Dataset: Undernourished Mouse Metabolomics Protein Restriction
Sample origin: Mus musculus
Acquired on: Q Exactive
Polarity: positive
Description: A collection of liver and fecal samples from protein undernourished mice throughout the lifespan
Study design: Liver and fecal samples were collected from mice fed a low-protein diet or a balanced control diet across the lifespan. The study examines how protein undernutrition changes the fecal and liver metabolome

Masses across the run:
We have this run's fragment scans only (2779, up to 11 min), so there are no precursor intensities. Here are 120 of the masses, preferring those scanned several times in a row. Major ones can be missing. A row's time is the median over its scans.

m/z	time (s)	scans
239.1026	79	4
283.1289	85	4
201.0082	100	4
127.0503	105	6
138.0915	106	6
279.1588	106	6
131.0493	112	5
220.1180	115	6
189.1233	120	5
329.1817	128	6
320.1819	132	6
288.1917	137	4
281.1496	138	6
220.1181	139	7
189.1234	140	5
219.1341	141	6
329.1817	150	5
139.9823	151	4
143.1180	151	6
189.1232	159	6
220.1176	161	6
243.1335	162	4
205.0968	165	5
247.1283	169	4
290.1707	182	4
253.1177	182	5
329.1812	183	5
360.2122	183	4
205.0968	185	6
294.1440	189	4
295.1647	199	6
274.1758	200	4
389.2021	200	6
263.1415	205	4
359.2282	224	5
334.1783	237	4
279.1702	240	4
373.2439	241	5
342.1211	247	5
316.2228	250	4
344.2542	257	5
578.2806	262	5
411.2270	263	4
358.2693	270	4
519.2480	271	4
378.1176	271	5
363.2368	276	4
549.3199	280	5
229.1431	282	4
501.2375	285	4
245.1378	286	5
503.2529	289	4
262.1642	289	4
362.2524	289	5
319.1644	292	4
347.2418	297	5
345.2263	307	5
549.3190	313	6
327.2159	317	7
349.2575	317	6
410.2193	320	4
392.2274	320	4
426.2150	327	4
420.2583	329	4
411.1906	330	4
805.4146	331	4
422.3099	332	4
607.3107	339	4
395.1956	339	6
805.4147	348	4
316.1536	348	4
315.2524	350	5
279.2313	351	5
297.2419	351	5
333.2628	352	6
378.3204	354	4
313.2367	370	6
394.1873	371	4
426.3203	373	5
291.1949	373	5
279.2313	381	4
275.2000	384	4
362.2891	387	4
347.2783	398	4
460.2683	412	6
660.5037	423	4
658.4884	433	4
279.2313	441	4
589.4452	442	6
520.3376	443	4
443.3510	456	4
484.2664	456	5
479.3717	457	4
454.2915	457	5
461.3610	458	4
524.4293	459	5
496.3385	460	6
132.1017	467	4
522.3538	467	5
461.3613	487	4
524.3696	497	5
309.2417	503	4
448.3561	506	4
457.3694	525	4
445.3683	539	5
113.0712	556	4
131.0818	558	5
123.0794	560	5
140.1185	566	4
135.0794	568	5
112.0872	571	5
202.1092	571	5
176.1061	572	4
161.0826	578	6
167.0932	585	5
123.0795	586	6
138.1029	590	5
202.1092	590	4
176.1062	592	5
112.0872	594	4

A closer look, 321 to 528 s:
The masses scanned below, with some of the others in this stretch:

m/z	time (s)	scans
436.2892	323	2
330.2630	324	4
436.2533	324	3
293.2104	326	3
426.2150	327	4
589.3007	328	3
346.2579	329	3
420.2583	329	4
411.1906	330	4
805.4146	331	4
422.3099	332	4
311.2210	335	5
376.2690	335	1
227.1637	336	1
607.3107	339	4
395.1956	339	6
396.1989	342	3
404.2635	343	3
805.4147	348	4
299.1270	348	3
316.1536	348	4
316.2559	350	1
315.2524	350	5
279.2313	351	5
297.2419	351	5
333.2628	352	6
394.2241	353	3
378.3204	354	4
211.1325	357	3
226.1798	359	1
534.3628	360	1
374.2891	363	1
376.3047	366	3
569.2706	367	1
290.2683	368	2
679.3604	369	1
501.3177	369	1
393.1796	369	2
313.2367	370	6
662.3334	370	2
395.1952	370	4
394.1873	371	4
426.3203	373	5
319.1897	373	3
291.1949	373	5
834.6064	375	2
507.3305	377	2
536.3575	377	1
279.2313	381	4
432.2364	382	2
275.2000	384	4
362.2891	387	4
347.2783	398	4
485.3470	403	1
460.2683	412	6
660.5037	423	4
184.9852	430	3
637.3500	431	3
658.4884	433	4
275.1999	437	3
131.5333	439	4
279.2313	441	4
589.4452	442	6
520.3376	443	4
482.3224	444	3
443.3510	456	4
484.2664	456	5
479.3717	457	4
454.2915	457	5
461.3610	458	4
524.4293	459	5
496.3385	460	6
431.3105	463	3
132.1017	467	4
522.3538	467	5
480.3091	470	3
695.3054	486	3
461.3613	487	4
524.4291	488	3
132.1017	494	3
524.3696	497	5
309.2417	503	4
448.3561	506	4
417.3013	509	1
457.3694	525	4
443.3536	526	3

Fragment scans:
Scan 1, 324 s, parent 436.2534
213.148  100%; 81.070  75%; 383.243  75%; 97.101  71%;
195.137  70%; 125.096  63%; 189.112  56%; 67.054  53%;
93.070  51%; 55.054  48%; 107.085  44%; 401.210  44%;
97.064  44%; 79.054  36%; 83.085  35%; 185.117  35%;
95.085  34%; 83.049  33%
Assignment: The ion is C20H38NO9+.
Fragment ions:
- 55.054 C4H7+
- 67.054 C5H7+
- 79.054 C6H7+
- 81.070 C6H9+
- 83.049 C5H7O+
- 83.085 C6H11+
- 93.070 C7H9+
- 95.085 C7H11+
- 97.064 C6H9O+
- 97.101 C7H13+
- 107.085 C8H11+
- 125.096 C8H13O+
- 185.117 C10H17O3+
- 189.112 C9H17O4+
- 195.137 C12H19O2+
- 213.148 C12H21O3+

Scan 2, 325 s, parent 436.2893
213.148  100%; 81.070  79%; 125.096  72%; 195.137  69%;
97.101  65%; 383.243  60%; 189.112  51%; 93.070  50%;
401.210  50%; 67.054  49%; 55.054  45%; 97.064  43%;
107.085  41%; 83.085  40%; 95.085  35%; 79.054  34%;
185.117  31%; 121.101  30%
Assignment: Likely formula C21H38O8 ([M+NH4]+, ion C21H42NO8+).
Fragment ions:
- 55.054 C4H7+
- 67.054 C5H7+
- 79.054 C6H7+
- 81.070 C6H9+
- 83.085 C6H11+
- 93.070 C7H9+
- 95.085 C7H11+
- 97.064 C6H9O+
- 97.101 C7H13+
- 107.085 C8H11+
- 121.101 C9H13+
- 125.096 C8H13O+
- 185.117 C10H17O3+
- 189.112 C9H17O4+
- 195.137 C12H19O2+
- 213.148 C12H21O3+
- 383.243 C21H35O6+ (loss of 2 H2O + NH3)

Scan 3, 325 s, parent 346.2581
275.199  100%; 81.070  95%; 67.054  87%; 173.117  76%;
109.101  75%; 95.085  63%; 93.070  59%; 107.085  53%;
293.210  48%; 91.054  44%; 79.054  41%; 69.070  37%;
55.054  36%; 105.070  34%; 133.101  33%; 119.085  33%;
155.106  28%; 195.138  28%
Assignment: Likely formula C18H32O5 ([M+NH4]+, ion C18H36NO5+). Likely class: Fatty Acyls.
Fragment ions:
- 55.054 C4H7+
- 67.054 C5H7+
- 69.070 C5H9+
- 79.054 C6H7+
- 81.070 C6H9+
- 91.054 C7H7+
- 93.070 C7H9+
- 95.085 C7H11+
- 105.070 C8H9+
- 107.085 C8H11+
- 109.101 C8H13+
- 119.085 C9H11+
- 133.101 C10H13+
- 155.106 C9H15O2+ (loss of C9H21NO3)
- 173.117 C9H17O3+ (loss of C9H19NO2)
- 275.199 C18H27O2+
- 293.210 C18H29O3+ (loss of 2 H2O + NH3)

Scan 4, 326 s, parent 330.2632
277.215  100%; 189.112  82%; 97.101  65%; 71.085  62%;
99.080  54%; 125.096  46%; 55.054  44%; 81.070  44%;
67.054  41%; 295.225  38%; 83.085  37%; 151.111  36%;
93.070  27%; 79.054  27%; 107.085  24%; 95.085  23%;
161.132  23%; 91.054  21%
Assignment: Likely formula C18H32O4 ([M+NH4]+, ion C18H36NO4+). Likely class: Fatty Acyls.
Fragment ions:
- 55.054 C4H7+
- 67.054 C5H7+
- 71.085 C5H11+
- 79.054 C6H7+
- 81.070 C6H9+
- 83.085 C6H11+
- 91.054 C7H7+
- 93.070 C7H9+
- 95.085 C7H11+
- 97.101 C7H13+
- 99.080 C6H11O+
- 107.085 C8H11+
- 125.096 C8H13O+
- 151.111 C10H15O+
- 161.132 C12H17+
- 189.112 C9H17O4+ (loss of C9H19N)
- 277.215 C18H29O2+ (loss of 2 H2O + NH3)
- 295.225 C18H31O3+ (loss of H2O + NH3)

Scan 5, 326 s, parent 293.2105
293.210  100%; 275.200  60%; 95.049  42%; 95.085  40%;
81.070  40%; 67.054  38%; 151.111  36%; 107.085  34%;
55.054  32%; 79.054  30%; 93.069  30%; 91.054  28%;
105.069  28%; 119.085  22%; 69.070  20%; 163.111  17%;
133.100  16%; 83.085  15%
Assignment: The ion is C18H29O3+. Likely class: Fatty Acyls.
Fragment ions:
- 55.054 C4H7+
- 67.054 C5H7+
- 69.070 C5H9+
- 79.054 C6H7+
- 81.070 C6H9+
- 83.085 C6H11+
- 91.054 C7H7+
- 93.069 C7H9+
- 95.049 C6H7O+ (loss of C12H22O2)
- 95.085 C7H11+ (loss of C11H18O3)
- 105.069 C8H9+ (loss of C10H20O3)
- 107.085 C8H11+ (loss of C10H18O3)
- 119.085 C9H11+ (loss of C9H18O3)
- 133.100 C10H13+ (loss of C8H16O3)
- 151.111 C10H15O+ (loss of C8H14O2)
- 163.111 C11H15O+ (loss of C7H14O2)
- 275.200 C18H27O2+ (loss of H2O)
- 293.210 C18H29O3+ precursor

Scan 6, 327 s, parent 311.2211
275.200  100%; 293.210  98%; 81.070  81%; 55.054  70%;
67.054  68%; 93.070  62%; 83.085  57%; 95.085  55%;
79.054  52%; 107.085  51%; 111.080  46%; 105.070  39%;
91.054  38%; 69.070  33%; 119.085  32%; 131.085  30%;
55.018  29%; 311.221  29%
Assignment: The ion is C18H31O4+.
Fragment ions:
- 55.018 C3H3O+
- 55.054 C4H7+
- 67.054 C5H7+
- 69.070 C5H9+
- 79.054 C6H7+
- 81.070 C6H9+
- 83.085 C6H11+
- 91.054 C7H7+
- 93.070 C7H9+
- 95.085 C7H11+
- 105.070 C8H9+
- 107.085 C8H11+
- 111.080 C7H11O+
- 119.085 C9H11+ (loss of C9H20O4)
- 131.085 C10H11+
- 275.200 C18H27O2+ (loss of 2 H2O)
- 293.210 C18H29O3+ (loss of H2O)
- 311.221 C18H31O4+ precursor

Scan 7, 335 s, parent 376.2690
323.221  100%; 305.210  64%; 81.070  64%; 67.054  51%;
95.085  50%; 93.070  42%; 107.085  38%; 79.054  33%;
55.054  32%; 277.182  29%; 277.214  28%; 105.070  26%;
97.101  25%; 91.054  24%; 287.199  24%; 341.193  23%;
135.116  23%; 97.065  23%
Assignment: Likely formula C19H34O6 ([M+NH4]+, ion C19H38NO6+).
Fragment ions:
- 55.054 C4H7+
- 67.054 C5H7+
- 79.054 C6H7+
- 81.070 C6H9+
- 91.054 C7H7+
- 93.070 C7H9+
- 95.085 C7H11+
- 97.065 C6H9O+
- 97.101 C7H13+
- 105.070 C8H9+
- 107.085 C8H11+
- 135.116 C10H15+
- 277.214 C18H29O2+
- 287.199 C19H27O2+
- 305.210 C19H29O3+
- 323.221 C19H31O4+ (loss of 2 H2O + NH3)

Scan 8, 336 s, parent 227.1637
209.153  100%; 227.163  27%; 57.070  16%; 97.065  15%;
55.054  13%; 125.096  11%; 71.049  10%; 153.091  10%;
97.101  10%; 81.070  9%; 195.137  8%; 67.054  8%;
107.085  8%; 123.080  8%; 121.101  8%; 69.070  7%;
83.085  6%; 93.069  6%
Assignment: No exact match. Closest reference: 12-Hydroxy lauric acid, O=C(O)CCCCCCCCCCCO ([M+H-2H2O]+ 181.1587), shifted by +46.0055 (+CH2O2). That gives C13H23O3+. The scaffold is a hypothesis.
Fragment ions:
- 55.054 C4H7+ (loss of C9H16O3)
- 57.070 C4H9+ (loss of C9H14O3)
- 67.054 C5H7+ (loss of C8H16O3)
- 69.070 C5H9+ (loss of C8H14O3)
- 71.049 C4H7O+ (loss of C9H16O2)
- 81.070 C6H9+ (loss of C7H14O3)
- 83.085 C6H11+ (loss of C7H12O3)
- 93.069 C7H9+ (loss of C6H14O3)
- 97.065 C6H9O+ (loss of C7H14O2)
- 97.101 C7H13+ (loss of C6H10O3)
- 107.085 C8H11+ (loss of C5H12O3)
- 121.101 C9H13+ (loss of C4H10O3)
- 125.096 C8H13O+ (loss of C5H10O2)
- 153.091 C9H13O2+ (loss of C4H10O)
- 209.153 C13H21O2+ (loss of H2O)
- 227.163 C13H23O3+ precursor

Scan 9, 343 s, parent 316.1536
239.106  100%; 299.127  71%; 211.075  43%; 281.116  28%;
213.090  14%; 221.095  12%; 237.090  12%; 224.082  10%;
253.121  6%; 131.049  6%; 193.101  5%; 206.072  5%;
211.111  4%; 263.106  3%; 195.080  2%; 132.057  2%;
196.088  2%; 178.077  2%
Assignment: Likely formula C18H18O4 ([M+NH4]+, ion C18H22NO4+).
Chance of each structure for C18H18O4 [M+NH4]+:
- O=C1CCc2ccc(O)c(c2)-c2cc(ccc2O)CCCO1 (0.35)
- not listed (0.65)
Fragment ions:
- 131.049 C9H7O+ (loss of C9H15NO3)
- 193.101 C15H13+ (loss of C3H9NO4)
- 211.075 C14H11O2+ (loss of C4H11NO2)
- 211.111 C15H15O+ (loss of C3H7NO3)
- 213.090 C14H13O2+ (loss of C4H9NO2)
- 221.095 C16H13O+
- 237.090 C16H13O2+
- 239.106 C16H15O2+ (loss of C2H7NO2)
- 253.121 C17H17O2+ (loss of CH5NO2)
- 281.116 C18H17O3+ (loss of H2O + NH3)
- 299.127 C18H19O4+ (loss of NH3)

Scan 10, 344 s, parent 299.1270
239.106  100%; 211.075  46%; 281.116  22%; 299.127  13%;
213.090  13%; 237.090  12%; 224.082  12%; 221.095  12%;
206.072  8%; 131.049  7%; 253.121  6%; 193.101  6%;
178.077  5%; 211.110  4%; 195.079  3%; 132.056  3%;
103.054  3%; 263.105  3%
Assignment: Comes out with scan 9, and together they fit one molecule, C18H18O4, as [M+NH4]+ there and [M+H]+ here. The ion is then C18H19O4+.
Fragment ions:
- 131.049 C9H7O+ (loss of C9H12O3)
- 193.101 C15H13+ (loss of C3H6O4)
- 211.075 C14H11O2+ (loss of C4H8O2)
- 213.090 C14H13O2+ (loss of C4H6O2)
- 221.095 C16H13O+ (loss of C2H6O3)
- 224.082 C15H12O2+•
- 237.090 C16H13O2+ (loss of C2H6O2)
- 239.106 C16H15O2+ (loss of C2H4O2)
- 253.121 C17H17O2+ (loss of CH2O2)
- 281.116 C18H17O3+ (loss of H2O)
- 299.127 C18H19O4+ precursor

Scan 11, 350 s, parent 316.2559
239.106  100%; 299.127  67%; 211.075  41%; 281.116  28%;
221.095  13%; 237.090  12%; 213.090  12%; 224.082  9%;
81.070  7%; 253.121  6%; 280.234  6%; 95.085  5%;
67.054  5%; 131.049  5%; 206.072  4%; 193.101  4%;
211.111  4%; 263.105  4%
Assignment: The ion is C18H35O4+. What was isolated is the M+1 isotope of that ion.

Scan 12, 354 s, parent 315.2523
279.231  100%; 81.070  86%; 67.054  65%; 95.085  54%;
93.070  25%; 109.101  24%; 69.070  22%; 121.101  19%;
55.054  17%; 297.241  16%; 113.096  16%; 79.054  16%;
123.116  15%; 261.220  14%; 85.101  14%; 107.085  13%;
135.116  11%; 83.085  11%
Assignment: Tentatively the lipid FA 18:1;O2 (C18H34O4, [M+H]+).
Fragment ions:
- 55.054 C4H7+
- 67.054 C5H7+
- 69.070 C5H9+
- 79.054 C6H7+
- 81.070 C6H9+
- 83.085 C6H11+
- 85.101 C6H13+
- 93.070 C7H9+
- 95.085 C7H11+
- 107.085 C8H11+
- 109.101 C8H13+
- 113.096 C7H13O+
- 121.101 C9H13+
- 123.116 C9H15+ (loss of C9H20O4)
- 135.116 C10H15+
- 261.220 C18H29O+ (loss of 3 H2O)
- 279.231 C18H31O2+ (loss of 2 H2O)
- 297.241 C18H33O3+ (loss of H2O)

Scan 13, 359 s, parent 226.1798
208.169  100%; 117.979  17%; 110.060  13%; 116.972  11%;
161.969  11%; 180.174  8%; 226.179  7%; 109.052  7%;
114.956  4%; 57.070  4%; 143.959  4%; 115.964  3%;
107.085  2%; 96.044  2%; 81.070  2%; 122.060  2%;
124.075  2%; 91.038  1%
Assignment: Likely formula C13H23NO2 ([M+H]+, ion C13H24NO2+).
Fragment ions:
- 57.070 C4H9+ (loss of C9H15NO2)
- 110.060 C6H8NO+ (loss of C7H16O)
- 180.174 C12H22N+ (loss of CH2O2)
- 208.169 C13H22NO+ (loss of H2O)
- 226.179 C13H24NO2+ precursor

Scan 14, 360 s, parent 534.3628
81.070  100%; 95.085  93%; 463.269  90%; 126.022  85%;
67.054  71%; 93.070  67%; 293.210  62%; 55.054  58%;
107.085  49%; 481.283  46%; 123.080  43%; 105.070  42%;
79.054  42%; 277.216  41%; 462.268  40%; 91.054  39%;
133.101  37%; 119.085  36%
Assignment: Ion formula probably C27H52NO9+. This spectrum alone may not be enough to confirm it.
Fragment ions:
- 55.054 C4H7+
- 67.054 C5H7+
- 79.054 C6H7+
- 81.070 C6H9+
- 91.054 C7H7+
- 93.070 C7H9+
- 95.085 C7H11+
- 105.070 C8H9+
- 107.085 C8H11+
- 119.085 C9H11+
- 123.080 C8H11O+
- 133.101 C10H13+
- 277.216 C18H29O2+
- 293.210 C18H29O3+
- 462.268 C22H40NO9+ (loss of C5H12)

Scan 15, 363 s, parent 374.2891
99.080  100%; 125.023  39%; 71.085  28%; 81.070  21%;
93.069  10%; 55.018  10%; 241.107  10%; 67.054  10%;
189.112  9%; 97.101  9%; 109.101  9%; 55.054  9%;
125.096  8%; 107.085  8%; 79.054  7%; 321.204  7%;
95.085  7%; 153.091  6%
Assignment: Ion formula probably C20H40NO5+.
Fragment ions:
- 55.018 C3H3O+
- 55.054 C4H7+
- 67.054 C5H7+
- 71.085 C5H11+
- 79.054 C6H7+
- 81.070 C6H9+
- 93.069 C7H9+
- 95.085 C7H11+
- 97.101 C7H13+
- 99.080 C6H11O+
- 107.085 C8H11+
- 109.101 C8H13+
- 125.023 C6H5O3+
- 125.096 C8H13O+
- 153.091 C9H13O2+
- 189.112 C9H17O4+ (loss of C11H23NO)

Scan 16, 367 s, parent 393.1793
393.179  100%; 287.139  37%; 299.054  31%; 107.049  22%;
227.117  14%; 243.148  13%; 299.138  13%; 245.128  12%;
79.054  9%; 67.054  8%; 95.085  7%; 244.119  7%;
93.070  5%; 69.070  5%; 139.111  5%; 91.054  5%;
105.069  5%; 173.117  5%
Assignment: Ion formula probably C23H25N2O4+. A better scan would help confirm this.
Fragment ions:
- 67.054 C5H7+
- 69.070 C5H9+
- 79.054 C6H7+
- 91.054 C7H7+
- 93.070 C7H9+
- 95.085 C7H11+
- 105.069 C8H9+
- 107.049 C7H7O+
- 139.111 C9H15O+
- 173.117 C9H17O3+
- 227.117 C14H15N2O+ (loss of C9H10O3)
- 243.148 C15H19N2O+ (loss of C8H6O3)
- 244.119 C14H16N2O2+•
- 245.128 C14H17N2O2+ (loss of C9H8O2)
- 287.139 C16H19N2O3+ (loss of C7H6O)
- 299.138 C17H19N2O3+ (loss of C6H6O)
- 393.179 C23H25N2O4+ precursor

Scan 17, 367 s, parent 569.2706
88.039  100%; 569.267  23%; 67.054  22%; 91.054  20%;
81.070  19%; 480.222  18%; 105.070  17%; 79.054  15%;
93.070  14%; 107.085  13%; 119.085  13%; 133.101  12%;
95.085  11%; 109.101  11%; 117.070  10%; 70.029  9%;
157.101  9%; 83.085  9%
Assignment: Likely formula C28H44N2O6S2 ([M+H]+, ion C28H45N2O6S2+).
Fragment ions:
- 67.054 C5H7+
- 70.029 C3H4NO+
- 79.054 C6H7+
- 81.070 C6H9+
- 83.085 C6H11+
- 88.039 C3H6NO2+
- 91.054 C7H7+
- 93.070 C7H9+
- 95.085 C7H11+
- 105.070 C8H9+
- 107.085 C8H11+
- 109.101 C8H13+
- 117.070 C9H9+
- 119.085 C9H11+
- 133.101 C10H13+
- 157.101 C12H13+
- 480.222 C25H38NO4S2+ (loss of C3H7NO2)
- 569.267 C28H45N2O6S2+ precursor

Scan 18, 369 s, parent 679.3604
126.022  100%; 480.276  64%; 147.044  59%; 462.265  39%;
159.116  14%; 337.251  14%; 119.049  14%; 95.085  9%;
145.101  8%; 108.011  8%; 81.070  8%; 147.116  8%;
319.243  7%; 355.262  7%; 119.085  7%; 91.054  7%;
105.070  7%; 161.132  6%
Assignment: Likely formula C35H51NO9S ([M+NH4]+, ion C35H55N2O9S+). Likely class: Steroids and steroid derivatives.
Chance of each structure for C35H51NO9S [M+NH4]+:
- CC(CCC(=O)NCCS(=O)(=O)O)C1CCC2C3C(O)C(O)C4CC(OC(=O)C=Cc5ccc(O)cc5)CCC4(C)C3CCC12C (in silico) (0.11)
- not listed (0.89)
Fragment ions:
- 81.070 C6H9+
- 91.054 C7H7+
- 95.085 C7H11+
- 105.070 C8H9+
- 108.011 C2H6NO2S+
- 119.049 C8H7O+
- 119.085 C9H11+
- 126.022 C2H8NO3S+
- 145.101 C11H13+
- 147.044 C9H7O2+
- 147.116 C11H15+
- 159.116 C12H15+
- 161.132 C12H17+
- 355.262 C24H35O2+
- 462.265 C26H40NO4S+

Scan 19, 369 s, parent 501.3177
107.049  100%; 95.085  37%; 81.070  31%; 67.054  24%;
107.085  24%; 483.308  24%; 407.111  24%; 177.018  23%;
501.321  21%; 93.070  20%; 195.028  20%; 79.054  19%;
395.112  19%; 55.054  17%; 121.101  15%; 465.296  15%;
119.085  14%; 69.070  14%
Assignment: Neutral losses: H2O to 483.308, 2 H2O to 465.296. Low-mass fragments fit 121.101 C9H13+, 119.085 C9H11+, 107.085 C8H11+, 95.085 C7H11+, 93.070 C7H9+, 81.070 C6H9+, 79.054 C6H7+, 69.070 C5H9+, 67.054 C5H7+, 55.054 C4H7+. Candidate ion formulas, none certain: C25H45N2O8+, score 0.11. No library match.

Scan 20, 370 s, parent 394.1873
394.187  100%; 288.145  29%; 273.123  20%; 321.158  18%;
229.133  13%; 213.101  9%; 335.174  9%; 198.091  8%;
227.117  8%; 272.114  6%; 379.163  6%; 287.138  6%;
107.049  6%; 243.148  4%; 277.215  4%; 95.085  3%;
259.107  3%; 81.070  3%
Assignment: Reads as metal adduct ion.

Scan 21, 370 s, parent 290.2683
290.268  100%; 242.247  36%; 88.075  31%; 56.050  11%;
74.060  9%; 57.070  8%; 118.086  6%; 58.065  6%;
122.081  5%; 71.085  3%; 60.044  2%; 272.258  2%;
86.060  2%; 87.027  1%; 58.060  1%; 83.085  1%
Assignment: Likely formula C16H35NO3 ([M+H]+, ion C16H36NO3+). Likely class: Organonitrogen compounds.
Chance of each structure for C16H35NO3 [M+H]+:
- N,N-bis(2-hydroxyethyl)dodecan-1-amine oxide, CCCCCCCCCCCC[N+]([O-])(CCO)CCO (0.49)
- not listed (0.51)
Fragment ions:
- 56.050 C3H6N+
- 57.070 C4H9+
- 58.065 C3H8N+
- 60.044 C2H6NO+
- 71.085 C5H11+
- 74.060 C3H8NO+
- 86.060 C4H8NO+
- 88.075 C4H10NO+
- 118.086 C5H12NO2+ (loss of C11H24O)
- 122.081 C4H12NO3+ (loss of C12H24)
- 242.247 C15H32NO+ (loss of CH4O2)
- 272.258 C16H34NO2+ (loss of H2O)
- 290.268 C16H36NO3+ precursor

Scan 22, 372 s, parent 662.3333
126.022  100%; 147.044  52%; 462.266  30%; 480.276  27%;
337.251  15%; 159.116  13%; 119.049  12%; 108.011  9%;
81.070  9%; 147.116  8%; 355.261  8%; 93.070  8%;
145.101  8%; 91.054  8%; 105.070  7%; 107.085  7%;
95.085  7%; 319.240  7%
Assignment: Comes out with scan 18, and together they fit one molecule, C35H51NO9S, as [M+NH4]+ there and [M+H]+ here. The ion is then C35H52NO9S+.
Fragment ions:
- 81.070 C6H9+
- 91.054 C7H7+
- 93.070 C7H9+
- 95.085 C7H11+
- 105.070 C8H9+
- 107.085 C8H11+
- 108.011 C2H6NO2S+
- 119.049 C8H7O+
- 126.022 C2H8NO3S+
- 145.101 C11H13+
- 147.044 C9H7O2+
- 147.116 C11H15+
- 159.116 C12H15+
- 319.240 C24H31+
- 337.251 C24H33O+
- 355.261 C24H35O2+

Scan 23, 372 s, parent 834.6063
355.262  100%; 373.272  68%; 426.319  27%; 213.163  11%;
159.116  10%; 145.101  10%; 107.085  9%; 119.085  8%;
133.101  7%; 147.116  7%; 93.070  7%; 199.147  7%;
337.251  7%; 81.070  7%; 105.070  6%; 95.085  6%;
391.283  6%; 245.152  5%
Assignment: Tentatively cholic acid, CC(CCC(=O)O)C1CCC2C3C(O)CC4CC(O)CCC4(C)C3CC(O)C12C (C24H40O5, [2M+NH4]+). Likely class: Steroids and steroid derivatives. This ion alone may not settle the call.
Fragment ions:
- 81.070 C6H9+
- 93.070 C7H9+
- 95.085 C7H11+
- 105.070 C8H9+
- 107.085 C8H11+
- 119.085 C9H11+
- 133.101 C10H13+
- 145.101 C11H13+
- 147.116 C11H15+
- 159.116 C12H15+
- 199.147 C15H19+
- 213.163 C16H21+
- 245.152 C16H21O2+
- 337.251 C24H33O+
- 355.262 C24H35O2+
- 373.272 C24H37O3+
- 391.283 C24H39O4+
- 426.319 C24H44NO5+

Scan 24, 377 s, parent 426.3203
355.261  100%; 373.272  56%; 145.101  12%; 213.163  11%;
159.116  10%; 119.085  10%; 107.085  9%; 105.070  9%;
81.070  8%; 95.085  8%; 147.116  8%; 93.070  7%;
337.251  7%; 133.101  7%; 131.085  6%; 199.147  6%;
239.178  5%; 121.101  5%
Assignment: Comes out with scan 23, and the two masses fit one molecule, C24H40O5, as [2M+NH4]+ there and [M+NH4]+ here. Level 2: cholic acid | C24H40O5 | [M+NH4]+ | CC(CCC(=O)O)C1CCC2C3C(O)CC4CC(O)CCC4(C)C3CC(O)C12C. Class: Lipids and lipid-like molecules / Steroids and steroid derivatives.
Fragment ions:
- 81.070 C6H9+
- 93.070 C7H9+
- 95.085 C7H11+
- 105.070 C8H9+
- 107.085 C8H11+
- 119.085 C9H11+
- 121.101 C9H13+
- 131.085 C10H11+
- 133.101 C10H13+
- 145.101 C11H13+
- 147.116 C11H15+
- 159.116 C12H15+
- 199.147 C15H19+
- 213.163 C16H21+
- 337.251 C24H33O+
- 355.261 C24H35O2+
- 373.272 C24H37O3+ (loss of 2 H2O + NH3)

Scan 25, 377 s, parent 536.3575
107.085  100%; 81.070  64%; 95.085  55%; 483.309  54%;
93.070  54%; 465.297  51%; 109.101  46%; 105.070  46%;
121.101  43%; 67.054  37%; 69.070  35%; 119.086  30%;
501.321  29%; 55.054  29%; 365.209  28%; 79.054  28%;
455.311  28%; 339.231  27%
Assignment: Likely formula C30H46O7 ([M+NH4]+, ion C30H50NO7+).
Fragment ions:
- 55.054 C4H7+
- 67.054 C5H7+
- 69.070 C5H9+
- 79.054 C6H7+
- 81.070 C6H9+
- 93.070 C7H9+
- 95.085 C7H11+
- 105.070 C8H9+
- 107.085 C8H11+
- 109.101 C8H13+
- 119.086 C9H11+
- 121.101 C9H13+
- 465.297 C30H41O4+
- 483.309 C30H43O5+ (loss of 2 H2O + NH3)
- 501.321 C30H45O6+ (loss of H2O + NH3)

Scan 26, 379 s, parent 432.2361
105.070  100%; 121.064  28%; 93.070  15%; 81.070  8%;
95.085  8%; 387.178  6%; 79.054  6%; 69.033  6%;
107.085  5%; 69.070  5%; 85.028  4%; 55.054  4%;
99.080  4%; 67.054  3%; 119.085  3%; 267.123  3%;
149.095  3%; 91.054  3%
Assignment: Ion formula probably C24H34NO6+.
Fragment ions:
- 55.054 C4H7+
- 69.033 C4H5O+
- 69.070 C5H9+
- 79.054 C6H7+
- 81.070 C6H9+
- 85.028 C4H5O2+
- 93.070 C7H9+
- 95.085 C7H11+
- 105.070 C8H9+
- 107.085 C8H11+
- 121.064 C8H9O+
- 387.178 C22H27O6+ (loss of C2H7N)

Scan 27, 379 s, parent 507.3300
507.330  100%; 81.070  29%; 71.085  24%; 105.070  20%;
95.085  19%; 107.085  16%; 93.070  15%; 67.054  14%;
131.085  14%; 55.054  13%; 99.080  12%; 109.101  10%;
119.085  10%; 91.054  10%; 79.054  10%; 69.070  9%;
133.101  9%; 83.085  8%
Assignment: Candidate ion formulas, none certain: C29H47O7+, score 0.82. The first would be C29H46O7 as [M+H]+. Assuming C29H47O7+: assigned product ions: 133.101 C10H13+, 131.085 C10H11+, 119.085 C9H11+, 109.101 C8H13+, 107.085 C8H11+, 105.070 C8H9+, 99.080 C6H11O+, 95.085 C7H11+, 93.070 C7H9+, 91.054 C7H7+, 83.085 C6H11+, 81.070 C6H9+, 79.054 C6H7+, 71.085 C5H11+, 69.070 C5H9+, 67.054 C5H7+, 55.054 C4H7+. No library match.

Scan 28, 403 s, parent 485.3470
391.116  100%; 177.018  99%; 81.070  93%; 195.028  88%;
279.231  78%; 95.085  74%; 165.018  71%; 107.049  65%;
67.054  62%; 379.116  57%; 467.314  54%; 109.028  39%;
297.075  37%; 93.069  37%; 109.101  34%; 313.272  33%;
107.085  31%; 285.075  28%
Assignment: Low-mass fragments fit 109.101 C8H13+, 107.085 C8H11+, 95.085 C7H11+, 93.069 C7H9+, 81.070 C6H9+, 67.054 C5H7+. No formula scored well. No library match.

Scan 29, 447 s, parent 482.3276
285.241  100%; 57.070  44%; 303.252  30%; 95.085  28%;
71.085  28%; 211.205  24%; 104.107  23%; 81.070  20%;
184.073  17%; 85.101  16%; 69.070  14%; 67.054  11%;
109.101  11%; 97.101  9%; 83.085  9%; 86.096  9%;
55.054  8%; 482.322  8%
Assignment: Candidate ion formulas, none certain: C27H48NO4S+, score 0.50; C30H44NO4+, score 0.20. The first would be C27H47NO4S as [M+H]+. Assuming C27H48NO4S+: fragment formulas: 303.252 C17H35O4+, 285.241 C17H33O3+, 211.205 C14H27O+, 109.101 C8H13+, 104.107 C5H14NO+, 97.101 C7H13+, 95.085 C7H11+, 86.096 C5H12N+, 85.101 C6H13+, 83.085 C6H11+, 81.070 C6H9+, 71.085 C5H11+, 69.070 C5H9+, 67.054 C5H7+, 57.070 C4H9+, 55.054 C4H7+. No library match.

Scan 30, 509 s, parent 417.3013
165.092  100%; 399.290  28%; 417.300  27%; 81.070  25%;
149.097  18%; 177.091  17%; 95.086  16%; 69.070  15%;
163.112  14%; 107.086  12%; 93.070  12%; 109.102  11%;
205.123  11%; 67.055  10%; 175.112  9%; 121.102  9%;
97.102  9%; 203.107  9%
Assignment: Ion formula probably C26H41O4+. A better scan would help confirm this.
Chance of each structure for C26H40O4 [M+H]+:
- CC(=CCCCCC(C)C(=O)O)CCCC1(C)CCc2c(C)c(O)c(C)c(C)c2O1 (0.06)
- CC(=CCCC(C)CCCC1(C)CCc2c(C)c(O)c(C)c(C)c2O1)CCC(=O)O (in silico) (0.04)
- not listed (0.90)
Fragment ions:
- 67.055 C5H7+
- 69.070 C5H9+
- 81.070 C6H9+
- 93.070 C7H9+
- 95.086 C7H11+
- 97.102 C7H13+
- 107.086 C8H11+
- 109.102 C8H13+
- 121.102 C9H13+
- 163.112 C11H15O+
- 165.092 C10H13O2+
- 177.091 C11H13O2+
- 203.107 C13H15O2+
- 205.123 C13H17O2+
- 399.290 C26H39O3+ (loss of H2O)
- 417.300 C26H41O4+ precursor

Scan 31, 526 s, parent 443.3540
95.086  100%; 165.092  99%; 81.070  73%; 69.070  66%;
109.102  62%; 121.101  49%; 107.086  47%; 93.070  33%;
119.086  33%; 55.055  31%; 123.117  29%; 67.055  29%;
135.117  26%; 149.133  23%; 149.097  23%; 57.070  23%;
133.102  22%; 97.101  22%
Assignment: Likely formula C29H46O3 ([M+H]+, ion C29H47O3+).
Chance of each structure for C29H46O3 [M+H]+:
- C=C(C)C1CCC2(C)CCC3(C)C(CCC4C5(C)C(O)OC(=O)C(C)(C)C5CCC43C)C12 (0.08)
- CC1(C)CCC23CCC4C5(C)CCC6C(C)(C)C(O)CCC6(C)C5CCC4(OC2=O)C3C1 (0.03)
- not listed (0.89)
Fragment ions:
- 55.055 C4H7+
- 57.070 C4H9+
- 67.055 C5H7+
- 69.070 C5H9+
- 81.070 C6H9+
- 93.070 C7H9+
- 95.086 C7H11+
- 97.101 C7H13+
- 107.086 C8H11+
- 109.102 C8H13+
- 119.086 C9H11+
- 121.101 C9H13+
- 123.117 C9H15+
- 133.102 C10H13+
- 135.117 C10H15+
- 149.133 C11H17+
- 165.092 C10H13O2+

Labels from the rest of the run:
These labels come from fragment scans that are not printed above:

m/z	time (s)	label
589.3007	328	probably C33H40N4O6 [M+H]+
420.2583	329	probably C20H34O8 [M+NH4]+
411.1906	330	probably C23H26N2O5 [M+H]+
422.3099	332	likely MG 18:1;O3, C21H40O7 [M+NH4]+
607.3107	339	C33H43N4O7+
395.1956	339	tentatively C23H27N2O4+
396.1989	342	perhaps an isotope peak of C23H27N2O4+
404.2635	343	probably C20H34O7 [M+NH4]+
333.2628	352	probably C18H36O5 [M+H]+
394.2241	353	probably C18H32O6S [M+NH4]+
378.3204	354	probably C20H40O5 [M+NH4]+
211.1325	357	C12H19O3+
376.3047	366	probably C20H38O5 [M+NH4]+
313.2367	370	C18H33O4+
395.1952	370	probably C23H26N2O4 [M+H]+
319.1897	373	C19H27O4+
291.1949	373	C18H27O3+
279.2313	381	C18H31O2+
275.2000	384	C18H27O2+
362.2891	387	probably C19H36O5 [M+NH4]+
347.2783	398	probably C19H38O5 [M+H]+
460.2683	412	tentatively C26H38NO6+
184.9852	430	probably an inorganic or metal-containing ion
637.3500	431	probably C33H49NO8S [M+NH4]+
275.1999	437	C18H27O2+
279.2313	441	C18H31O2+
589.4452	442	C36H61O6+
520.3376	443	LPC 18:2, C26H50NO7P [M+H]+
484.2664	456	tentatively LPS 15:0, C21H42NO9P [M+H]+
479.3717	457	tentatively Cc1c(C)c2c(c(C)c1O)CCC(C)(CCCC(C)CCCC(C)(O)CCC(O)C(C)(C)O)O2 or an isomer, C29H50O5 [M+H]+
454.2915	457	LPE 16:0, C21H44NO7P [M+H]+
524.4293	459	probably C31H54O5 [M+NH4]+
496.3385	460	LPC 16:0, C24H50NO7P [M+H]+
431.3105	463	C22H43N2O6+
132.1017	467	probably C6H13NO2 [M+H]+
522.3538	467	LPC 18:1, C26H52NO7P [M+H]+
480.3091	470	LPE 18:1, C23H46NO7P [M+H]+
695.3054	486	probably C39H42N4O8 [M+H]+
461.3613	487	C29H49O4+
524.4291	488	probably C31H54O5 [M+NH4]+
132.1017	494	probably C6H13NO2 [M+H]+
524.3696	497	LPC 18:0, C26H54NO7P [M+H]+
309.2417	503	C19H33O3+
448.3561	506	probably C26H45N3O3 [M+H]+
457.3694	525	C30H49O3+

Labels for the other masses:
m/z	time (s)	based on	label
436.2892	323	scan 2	probably C21H38O8 [M+NH4]+
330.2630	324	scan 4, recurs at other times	probably C18H32O4 [M+NH4]+ (perhaps background, or a peak's tail)
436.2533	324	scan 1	C20H38NO9+
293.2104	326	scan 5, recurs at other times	C18H29O3+ (perhaps background, or a peak's tail)
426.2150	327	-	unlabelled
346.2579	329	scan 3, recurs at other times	probably C18H32O5 [M+NH4]+ (perhaps background, or a peak's tail)
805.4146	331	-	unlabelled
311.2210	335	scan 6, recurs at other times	C18H31O4+ (perhaps background, or a peak's tail)
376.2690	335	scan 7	probably C19H34O6 [M+NH4]+
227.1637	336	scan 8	C13H23O3+
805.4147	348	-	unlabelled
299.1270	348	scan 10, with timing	probably [M+H]+ of the molecule that gives 316.1536 (C18H18O4)
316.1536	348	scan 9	probably C18H18O4 [M+NH4]+
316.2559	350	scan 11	perhaps an isotope peak of C18H35O4+
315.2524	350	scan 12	tentatively FA 18:1;O2, C18H34O4 [M+H]+
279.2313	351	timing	probably [M+H-2H2O]+ of the molecule that gives 315.2524 (tentatively FA 18:1;O2)
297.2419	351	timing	probably [M+H-H2O]+ of the molecule that gives 315.2524 (tentatively FA 18:1;O2)
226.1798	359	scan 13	probably C13H23NO2 [M+H]+
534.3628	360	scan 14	tentatively C27H52NO9+
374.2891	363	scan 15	tentatively C20H40NO5+
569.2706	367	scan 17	probably C28H44N2O6S2 [M+H]+
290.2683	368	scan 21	probably C16H35NO3 [M+H]+
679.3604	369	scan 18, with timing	probably [M+NH4]+ of the molecule that gives 662.3334 (C35H51NO9S)
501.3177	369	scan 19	unlabelled
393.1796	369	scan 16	tentatively C23H25N2O4+
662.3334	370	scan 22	probably C35H51NO9S [M+H]+
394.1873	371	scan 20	probably a metal adduct ion
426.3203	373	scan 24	putatively cholic acid, C24H40O5 [M+NH4]+
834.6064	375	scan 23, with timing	probably [2M+NH4]+ of the molecule that gives 426.3203 (putatively cholic acid)
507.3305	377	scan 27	unlabelled
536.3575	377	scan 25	probably C30H46O7 [M+NH4]+
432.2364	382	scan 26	tentatively C24H34NO6+
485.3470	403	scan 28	unlabelled
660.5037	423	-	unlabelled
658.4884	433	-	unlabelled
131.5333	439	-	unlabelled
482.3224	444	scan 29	unlabelled
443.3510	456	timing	probably [M+H-2H2O]+ of the molecule that gives 479.3717 (C29H50O5)
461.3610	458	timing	probably [M+H-H2O]+ of the molecule that gives 479.3717 (C29H50O5)
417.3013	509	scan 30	tentatively C26H41O4+
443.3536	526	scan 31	probably C29H46O3 [M+H]+

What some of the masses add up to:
- At 348 s, 2 masses probably come from one molecule, C18H18O4: 316.1536 [M+NH4]+ and 299.1270 [M+H]+.
- At 350 s, 3 masses probably come from one molecule, tentatively FA 18:1;O2 (C18H34O4): 315.2524 [M+H]+, 297.2419 [M+H-H2O]+ and 279.2313 [M+H-2H2O]+.
- At 370 s, 2 masses probably come from one molecule, C35H51NO9S: 662.3334 [M+H]+ and 679.3604 [M+NH4]+.
- At 373 s, 2 masses probably come from one molecule, putatively cholic acid (C24H40O5): 426.3203 [M+NH4]+ and 834.6064 [2M+NH4]+.
- At 457 s, 3 masses probably come from one molecule, tentatively Cc1c(C)c2c(c(C)c1O)CCC(C)(CCCC(C)CCCC(C)(O)CCC(O)C(C)(C)O)O2 or an isomer (C29H50O5): 479.3717 [M+H]+, 461.3610 [M+H-H2O]+ and 443.3510 [M+H-2H2O]+.